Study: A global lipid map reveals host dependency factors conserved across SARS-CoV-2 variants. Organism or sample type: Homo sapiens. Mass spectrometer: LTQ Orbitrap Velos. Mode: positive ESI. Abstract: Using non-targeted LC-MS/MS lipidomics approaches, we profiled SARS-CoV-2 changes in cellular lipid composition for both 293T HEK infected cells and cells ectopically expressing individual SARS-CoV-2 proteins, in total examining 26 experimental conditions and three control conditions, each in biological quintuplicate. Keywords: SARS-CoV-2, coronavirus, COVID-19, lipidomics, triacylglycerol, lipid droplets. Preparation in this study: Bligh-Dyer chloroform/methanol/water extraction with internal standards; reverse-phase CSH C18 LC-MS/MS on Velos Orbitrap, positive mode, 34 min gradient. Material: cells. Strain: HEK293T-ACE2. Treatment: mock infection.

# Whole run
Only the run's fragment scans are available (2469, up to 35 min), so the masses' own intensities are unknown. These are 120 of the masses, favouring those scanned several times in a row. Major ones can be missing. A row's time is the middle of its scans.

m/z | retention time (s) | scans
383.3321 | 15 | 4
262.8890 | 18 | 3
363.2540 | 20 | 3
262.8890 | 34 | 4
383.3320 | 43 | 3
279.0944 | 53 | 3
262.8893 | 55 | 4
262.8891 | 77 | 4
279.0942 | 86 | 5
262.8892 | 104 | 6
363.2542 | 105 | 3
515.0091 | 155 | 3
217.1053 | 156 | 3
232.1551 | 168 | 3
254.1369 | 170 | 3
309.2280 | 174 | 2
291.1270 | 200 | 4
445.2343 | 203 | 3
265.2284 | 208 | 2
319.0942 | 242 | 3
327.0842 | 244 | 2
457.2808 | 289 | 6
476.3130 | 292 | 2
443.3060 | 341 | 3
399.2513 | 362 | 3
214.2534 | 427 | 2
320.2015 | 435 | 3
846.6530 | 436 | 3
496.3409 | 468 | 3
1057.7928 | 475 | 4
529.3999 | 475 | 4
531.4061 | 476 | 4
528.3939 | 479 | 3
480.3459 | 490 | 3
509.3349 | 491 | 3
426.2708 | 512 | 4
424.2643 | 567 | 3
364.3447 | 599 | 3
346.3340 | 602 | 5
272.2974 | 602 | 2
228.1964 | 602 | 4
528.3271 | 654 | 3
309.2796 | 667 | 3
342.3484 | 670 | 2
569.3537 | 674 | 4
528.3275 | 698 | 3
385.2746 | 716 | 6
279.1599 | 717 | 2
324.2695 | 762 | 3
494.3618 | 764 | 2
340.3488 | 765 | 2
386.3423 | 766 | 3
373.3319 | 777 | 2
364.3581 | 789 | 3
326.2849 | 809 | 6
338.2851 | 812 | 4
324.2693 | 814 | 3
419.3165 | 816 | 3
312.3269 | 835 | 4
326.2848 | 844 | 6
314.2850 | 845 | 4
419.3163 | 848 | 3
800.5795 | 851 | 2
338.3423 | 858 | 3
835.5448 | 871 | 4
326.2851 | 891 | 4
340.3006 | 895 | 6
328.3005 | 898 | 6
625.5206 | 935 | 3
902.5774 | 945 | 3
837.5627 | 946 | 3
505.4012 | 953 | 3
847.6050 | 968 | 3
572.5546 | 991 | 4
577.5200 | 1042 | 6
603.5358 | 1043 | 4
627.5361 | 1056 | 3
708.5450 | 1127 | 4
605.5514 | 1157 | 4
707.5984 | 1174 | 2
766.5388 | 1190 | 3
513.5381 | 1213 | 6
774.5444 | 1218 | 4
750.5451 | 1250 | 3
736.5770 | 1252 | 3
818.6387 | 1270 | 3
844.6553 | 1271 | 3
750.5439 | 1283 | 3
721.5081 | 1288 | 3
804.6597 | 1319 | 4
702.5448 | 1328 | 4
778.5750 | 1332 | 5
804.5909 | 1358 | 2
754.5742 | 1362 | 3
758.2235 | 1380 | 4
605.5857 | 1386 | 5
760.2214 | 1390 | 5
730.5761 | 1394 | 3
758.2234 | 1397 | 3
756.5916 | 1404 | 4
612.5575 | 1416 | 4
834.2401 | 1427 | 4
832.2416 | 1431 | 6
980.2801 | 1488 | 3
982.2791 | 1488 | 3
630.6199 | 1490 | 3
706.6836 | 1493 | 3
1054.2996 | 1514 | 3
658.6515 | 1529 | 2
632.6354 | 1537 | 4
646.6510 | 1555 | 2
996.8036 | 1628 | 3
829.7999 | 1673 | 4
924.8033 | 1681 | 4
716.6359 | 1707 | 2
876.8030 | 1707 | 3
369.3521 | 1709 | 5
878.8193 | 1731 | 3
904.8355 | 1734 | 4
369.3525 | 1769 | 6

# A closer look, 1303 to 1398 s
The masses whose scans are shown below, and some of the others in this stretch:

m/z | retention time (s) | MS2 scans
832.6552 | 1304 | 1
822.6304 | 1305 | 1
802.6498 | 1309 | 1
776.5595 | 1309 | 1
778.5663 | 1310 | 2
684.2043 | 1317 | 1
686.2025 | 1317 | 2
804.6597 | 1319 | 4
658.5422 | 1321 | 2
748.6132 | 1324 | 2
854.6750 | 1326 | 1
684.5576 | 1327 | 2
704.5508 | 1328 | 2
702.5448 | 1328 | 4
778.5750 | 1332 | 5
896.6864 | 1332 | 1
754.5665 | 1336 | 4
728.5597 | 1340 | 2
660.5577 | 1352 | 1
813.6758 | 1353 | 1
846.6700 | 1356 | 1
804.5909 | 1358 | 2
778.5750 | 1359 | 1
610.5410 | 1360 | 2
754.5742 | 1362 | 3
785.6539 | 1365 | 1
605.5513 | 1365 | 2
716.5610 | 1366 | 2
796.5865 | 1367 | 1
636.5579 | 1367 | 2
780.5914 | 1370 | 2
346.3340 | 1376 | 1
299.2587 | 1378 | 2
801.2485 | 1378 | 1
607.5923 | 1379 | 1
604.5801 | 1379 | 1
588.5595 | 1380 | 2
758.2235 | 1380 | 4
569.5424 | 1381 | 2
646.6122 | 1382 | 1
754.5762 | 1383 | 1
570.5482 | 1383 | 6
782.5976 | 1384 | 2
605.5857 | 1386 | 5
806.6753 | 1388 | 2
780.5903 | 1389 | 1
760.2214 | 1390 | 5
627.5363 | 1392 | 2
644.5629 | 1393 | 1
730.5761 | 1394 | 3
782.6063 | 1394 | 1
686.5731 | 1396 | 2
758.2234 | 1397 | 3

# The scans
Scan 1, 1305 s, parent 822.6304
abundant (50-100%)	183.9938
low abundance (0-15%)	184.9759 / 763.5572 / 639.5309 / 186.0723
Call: Best ion formula, uncertain: C48H87NO7P+. The selected precursor is its M+2 isotope peak.

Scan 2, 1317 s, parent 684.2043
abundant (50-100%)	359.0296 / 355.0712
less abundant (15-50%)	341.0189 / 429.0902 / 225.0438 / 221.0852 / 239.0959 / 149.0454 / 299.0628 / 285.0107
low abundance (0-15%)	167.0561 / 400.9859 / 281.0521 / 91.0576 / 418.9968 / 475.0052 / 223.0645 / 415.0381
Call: Reads as siloxane background ion.

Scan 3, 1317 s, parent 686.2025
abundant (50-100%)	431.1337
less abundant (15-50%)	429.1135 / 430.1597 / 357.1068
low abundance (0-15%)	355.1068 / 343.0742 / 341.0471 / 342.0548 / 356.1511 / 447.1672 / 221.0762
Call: Reads as siloxane background ion. A better scan would help confirm this.

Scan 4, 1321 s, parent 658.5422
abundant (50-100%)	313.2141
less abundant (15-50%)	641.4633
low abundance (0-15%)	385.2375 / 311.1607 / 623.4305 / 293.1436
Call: Best ion formula, uncertain: C41H72NO5+. A better scan would help confirm this.

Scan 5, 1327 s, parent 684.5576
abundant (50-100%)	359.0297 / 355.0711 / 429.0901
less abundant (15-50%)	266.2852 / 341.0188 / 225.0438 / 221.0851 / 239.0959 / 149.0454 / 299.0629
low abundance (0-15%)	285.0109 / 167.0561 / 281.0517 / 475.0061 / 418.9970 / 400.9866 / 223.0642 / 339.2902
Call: Reads as siloxane background ion.

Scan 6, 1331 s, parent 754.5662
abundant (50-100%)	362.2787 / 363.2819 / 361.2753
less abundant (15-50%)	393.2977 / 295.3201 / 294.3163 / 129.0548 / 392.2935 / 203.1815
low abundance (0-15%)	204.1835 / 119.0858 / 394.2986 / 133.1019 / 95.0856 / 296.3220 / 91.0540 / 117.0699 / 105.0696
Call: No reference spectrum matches. No formula scored well. By mass alone: 133.1019 C10H13+, 129.0548 C6H9O3+, 119.0858 C9H11+, 117.0699 C9H9+, 105.0696 C8H9+, 95.0856 C7H11+, 91.0540 C7H7+.

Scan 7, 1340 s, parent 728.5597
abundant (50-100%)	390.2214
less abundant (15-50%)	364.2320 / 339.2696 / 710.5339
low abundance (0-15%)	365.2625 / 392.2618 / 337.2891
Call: Best ion formula, uncertain: C41H79NO7P+. A better scan would help confirm this.
Peaks: 339.2696: C24H35O+

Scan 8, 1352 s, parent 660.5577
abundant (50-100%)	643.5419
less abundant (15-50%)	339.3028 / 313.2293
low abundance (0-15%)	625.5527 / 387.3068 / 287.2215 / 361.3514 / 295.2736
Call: The ion is C41H74NO5+. A better scan would help confirm this. Much of the strong signal is not assigned to this ion.

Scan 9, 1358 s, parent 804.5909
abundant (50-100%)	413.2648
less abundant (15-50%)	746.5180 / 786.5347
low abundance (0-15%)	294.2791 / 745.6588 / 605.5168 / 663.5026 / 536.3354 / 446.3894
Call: The ion is C47H83NO7P+. A better scan would help confirm this.

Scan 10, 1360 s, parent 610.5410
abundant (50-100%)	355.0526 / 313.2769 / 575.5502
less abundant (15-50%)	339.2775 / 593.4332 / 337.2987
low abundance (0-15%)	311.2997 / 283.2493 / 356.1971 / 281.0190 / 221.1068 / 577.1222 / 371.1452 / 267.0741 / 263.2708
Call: Best ion formula, uncertain: C37H72NO5+. A better scan would help confirm this. Much of the strong signal is not assigned to this ion.

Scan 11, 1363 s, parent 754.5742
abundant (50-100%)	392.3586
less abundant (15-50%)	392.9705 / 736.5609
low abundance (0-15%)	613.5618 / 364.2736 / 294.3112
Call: The ion is C43H81NO7P+. Class: Glycerophospholipids. A better scan would help confirm this.

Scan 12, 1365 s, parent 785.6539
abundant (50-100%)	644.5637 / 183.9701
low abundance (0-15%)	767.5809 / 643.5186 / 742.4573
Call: Tentatively the lipid SM 40:2;O2 (C45H89N2O6P, [M+H]+).
Peaks: 643.5186: C36H72N2O5P+

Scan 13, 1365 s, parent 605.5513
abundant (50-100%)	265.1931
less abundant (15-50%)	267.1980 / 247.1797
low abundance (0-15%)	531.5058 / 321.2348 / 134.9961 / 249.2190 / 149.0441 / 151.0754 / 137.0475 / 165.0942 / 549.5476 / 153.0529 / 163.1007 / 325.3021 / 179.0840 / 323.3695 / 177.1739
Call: The ion is C39H73O4+. A better scan would help confirm this.

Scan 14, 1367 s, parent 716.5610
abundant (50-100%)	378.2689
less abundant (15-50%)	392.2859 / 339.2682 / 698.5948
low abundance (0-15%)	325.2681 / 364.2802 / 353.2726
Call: The ion is C40H79NO7P+. Class: Glycerophospholipids. A better scan would help confirm this.
Peaks: 339.2682: C24H35O+

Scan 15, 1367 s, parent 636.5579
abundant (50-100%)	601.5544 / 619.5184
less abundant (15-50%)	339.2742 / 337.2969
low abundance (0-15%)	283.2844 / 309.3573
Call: The ion is C39H74NO5+. A better scan would help confirm this.

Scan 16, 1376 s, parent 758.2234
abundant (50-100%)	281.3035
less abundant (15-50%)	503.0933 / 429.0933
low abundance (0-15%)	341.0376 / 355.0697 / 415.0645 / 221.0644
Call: Reads as siloxane background ion. A better scan would help confirm this.

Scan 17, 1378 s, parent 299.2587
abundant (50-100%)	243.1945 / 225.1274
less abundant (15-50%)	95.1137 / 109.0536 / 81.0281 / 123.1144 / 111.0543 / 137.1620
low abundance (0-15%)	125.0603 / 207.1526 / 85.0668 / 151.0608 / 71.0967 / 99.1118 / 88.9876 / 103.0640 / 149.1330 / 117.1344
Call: Best ion formula, uncertain: C18H35O3+. Much of the strong signal is not assigned to this ion.

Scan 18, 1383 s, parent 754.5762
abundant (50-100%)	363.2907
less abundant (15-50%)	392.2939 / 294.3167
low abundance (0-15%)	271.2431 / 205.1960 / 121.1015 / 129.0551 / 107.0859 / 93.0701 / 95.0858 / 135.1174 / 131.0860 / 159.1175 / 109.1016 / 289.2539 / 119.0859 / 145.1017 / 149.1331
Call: The ion is C43H81NO7P+. Class: Glycerophospholipids.
Peaks: 93.0701: C7H9+ | 95.0858: C7H11+ | 107.0859: C8H11+ | 109.1016: C8H13+ | 121.1015: C9H13+ | 129.0551: C6H9O3+ | 131.0860: C10H11+ | 135.1174: C10H15+ | 159.1175: C12H15+ | 205.1960: C15H25+ | 271.2431: C20H31+ | 294.3167: C20H40N+ | 363.2907: C23H39O3+ | 392.2939: C20H43NO4P+

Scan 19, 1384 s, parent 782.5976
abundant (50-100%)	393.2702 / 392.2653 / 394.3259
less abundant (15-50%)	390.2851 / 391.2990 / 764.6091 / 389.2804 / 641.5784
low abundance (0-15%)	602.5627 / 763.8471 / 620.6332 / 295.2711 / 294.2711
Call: Best ion formula, uncertain: C45H83NO7P+. The selected precursor is its M+2 isotope peak.

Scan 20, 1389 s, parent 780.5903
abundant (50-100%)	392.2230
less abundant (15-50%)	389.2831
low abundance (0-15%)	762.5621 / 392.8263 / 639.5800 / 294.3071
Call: Best ion formula, uncertain: C45H83NO7P+. A better scan would help confirm this.
Peaks: 389.2831: C21H42O4P+ | 392.2230: C25H30NO3+

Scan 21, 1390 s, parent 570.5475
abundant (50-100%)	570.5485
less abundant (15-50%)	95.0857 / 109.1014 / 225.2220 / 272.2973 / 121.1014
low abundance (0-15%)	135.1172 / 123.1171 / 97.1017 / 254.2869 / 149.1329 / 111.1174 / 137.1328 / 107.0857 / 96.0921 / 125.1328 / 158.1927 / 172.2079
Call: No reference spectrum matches. Formula candidates: C35H72NO4+ 0.78. If C35H72NO4+: fragment formulas: 225.2220 C15H29O+, 149.1329 C11H17+, 137.1328 C10H17+, 135.1172 C10H15+, 125.1328 C9H17+, 123.1171 C9H15+, 121.1014 C9H13+, 111.1174 C8H15+, 109.1014 C8H13+, 107.0857 C8H11+, 97.1017 C7H13+, 95.0857 C7H11+.

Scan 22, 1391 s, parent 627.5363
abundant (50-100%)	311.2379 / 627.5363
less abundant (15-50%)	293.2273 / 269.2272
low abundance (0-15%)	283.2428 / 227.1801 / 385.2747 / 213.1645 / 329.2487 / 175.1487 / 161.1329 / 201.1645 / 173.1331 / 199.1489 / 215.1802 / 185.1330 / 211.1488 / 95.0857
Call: The ion is C41H71O4+. Class: Glycerolipids.
Peaks: 95.0857: C7H11+ | 161.1329: C12H17+ | 173.1331: C13H17+ | 175.1487: C13H19+ | 185.1330: C14H17+ | 199.1489: C15H19+ | 201.1645: C15H21+ | 211.1488: C16H19+ | 213.1645: C16H21+ | 215.1802: C16H23+ | 227.1801: C17H23+ | 269.2272: C20H29+ | 283.2428: C21H31+ | 293.2273: C22H29+ | 311.2379: C22H31O+ | 329.2487: C22H33O2+ | 385.2747: C25H37O3+ | 627.5363: precursor

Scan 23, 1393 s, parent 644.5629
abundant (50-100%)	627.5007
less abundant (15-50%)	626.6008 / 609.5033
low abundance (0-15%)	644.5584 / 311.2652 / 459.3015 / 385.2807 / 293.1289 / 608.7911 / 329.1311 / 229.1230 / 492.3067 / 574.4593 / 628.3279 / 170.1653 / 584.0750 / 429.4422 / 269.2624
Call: The ion is C41H74NO4+. Another ion of the same compound would help confirm this. Much of the strong signal is not assigned to this ion.

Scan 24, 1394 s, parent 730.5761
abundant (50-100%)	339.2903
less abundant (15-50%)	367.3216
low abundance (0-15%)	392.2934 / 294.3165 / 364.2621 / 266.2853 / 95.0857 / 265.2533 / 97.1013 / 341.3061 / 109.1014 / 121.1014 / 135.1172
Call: The ion is C41H81NO7P+. Class: Glycerophospholipids.
Peaks: 294.3165: C20H40N+ | 339.2903: C21H39O3+ | 364.2621: C18H39NO4P+ | 367.3216: C23H43O3+ | 392.2934: C20H43NO4P+

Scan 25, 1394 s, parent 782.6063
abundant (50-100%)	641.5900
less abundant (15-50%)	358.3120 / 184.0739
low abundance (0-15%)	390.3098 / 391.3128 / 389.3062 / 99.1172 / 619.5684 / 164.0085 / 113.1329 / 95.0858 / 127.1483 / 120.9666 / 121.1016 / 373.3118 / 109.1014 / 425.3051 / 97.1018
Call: The ion is C45H85NO7P+. Class: Glycerophospholipids.
Peaks: 95.0858: C7H11+ | 99.1172: C7H15+ | 109.1014: C8H13+ | 113.1329: C8H17+ | 121.1016: C9H13+ | 127.1483: C9H19+ | 184.0739: C5H15NO4P+ | 358.3120: C24H40NO+ | 373.3118: C25H41O2+ | 389.3062: C25H41O3+ | 619.5684: C40H75O4+ | 641.5900: C43H77O3+

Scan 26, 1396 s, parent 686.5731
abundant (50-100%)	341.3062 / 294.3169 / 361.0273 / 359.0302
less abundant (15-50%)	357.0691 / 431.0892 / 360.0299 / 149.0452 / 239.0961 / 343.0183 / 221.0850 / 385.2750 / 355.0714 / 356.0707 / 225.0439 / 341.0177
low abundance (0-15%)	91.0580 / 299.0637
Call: The ion is C43H76NO5+.

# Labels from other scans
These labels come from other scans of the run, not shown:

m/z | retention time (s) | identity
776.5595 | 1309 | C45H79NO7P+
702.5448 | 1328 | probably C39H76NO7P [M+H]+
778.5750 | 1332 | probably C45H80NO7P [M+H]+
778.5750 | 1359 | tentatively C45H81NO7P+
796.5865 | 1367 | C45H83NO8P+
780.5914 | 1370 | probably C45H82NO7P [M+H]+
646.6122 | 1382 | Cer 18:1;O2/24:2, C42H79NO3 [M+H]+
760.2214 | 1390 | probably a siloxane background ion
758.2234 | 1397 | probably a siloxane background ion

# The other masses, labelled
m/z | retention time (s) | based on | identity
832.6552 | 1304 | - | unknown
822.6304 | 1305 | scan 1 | perhaps an isotope peak of C48H87NO7P+
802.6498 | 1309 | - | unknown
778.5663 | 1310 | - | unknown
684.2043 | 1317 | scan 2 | probably a siloxane background ion
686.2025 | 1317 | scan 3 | probably a siloxane background ion
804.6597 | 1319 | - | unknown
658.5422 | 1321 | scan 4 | tentatively C41H72NO5+
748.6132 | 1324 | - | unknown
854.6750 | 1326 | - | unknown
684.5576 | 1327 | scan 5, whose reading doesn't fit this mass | unknown
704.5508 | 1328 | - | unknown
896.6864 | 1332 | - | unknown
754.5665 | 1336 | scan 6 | unknown
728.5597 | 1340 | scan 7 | tentatively C41H79NO7P+
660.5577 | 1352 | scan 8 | probably C41H74NO5+ (the spectrum may be mixed)
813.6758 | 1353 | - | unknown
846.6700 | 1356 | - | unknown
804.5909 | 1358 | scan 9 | probably C47H83NO7P+
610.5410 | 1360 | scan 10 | tentatively C37H72NO5+ (the spectrum may be mixed)
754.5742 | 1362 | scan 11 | probably C43H81NO7P+
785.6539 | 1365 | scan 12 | tentatively SM 40:2;O2, C45H89N2O6P [M+H]+
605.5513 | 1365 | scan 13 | probably C39H73O4+
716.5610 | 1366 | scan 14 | probably C40H79NO7P+
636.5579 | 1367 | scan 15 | probably C39H74NO5+
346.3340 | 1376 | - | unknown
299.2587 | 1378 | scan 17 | tentatively C18H35O3+ (the spectrum may be mixed)
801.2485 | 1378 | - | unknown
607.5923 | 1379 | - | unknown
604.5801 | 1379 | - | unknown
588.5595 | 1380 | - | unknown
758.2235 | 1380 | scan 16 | probably a siloxane background ion
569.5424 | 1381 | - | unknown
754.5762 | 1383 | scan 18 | C43H81NO7P+
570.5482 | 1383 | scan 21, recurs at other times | unknown (perhaps background, or a peak's tail)
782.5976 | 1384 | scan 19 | perhaps an isotope peak of C45H83NO7P+
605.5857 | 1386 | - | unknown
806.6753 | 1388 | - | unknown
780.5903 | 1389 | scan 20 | tentatively C45H83NO7P+
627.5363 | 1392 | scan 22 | C41H71O4+
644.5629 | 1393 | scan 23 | probably C41H74NO4+ (the spectrum may be mixed)
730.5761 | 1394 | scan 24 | C41H81NO7P+
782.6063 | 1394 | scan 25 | C45H85NO7P+
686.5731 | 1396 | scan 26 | probably C43H76NO5+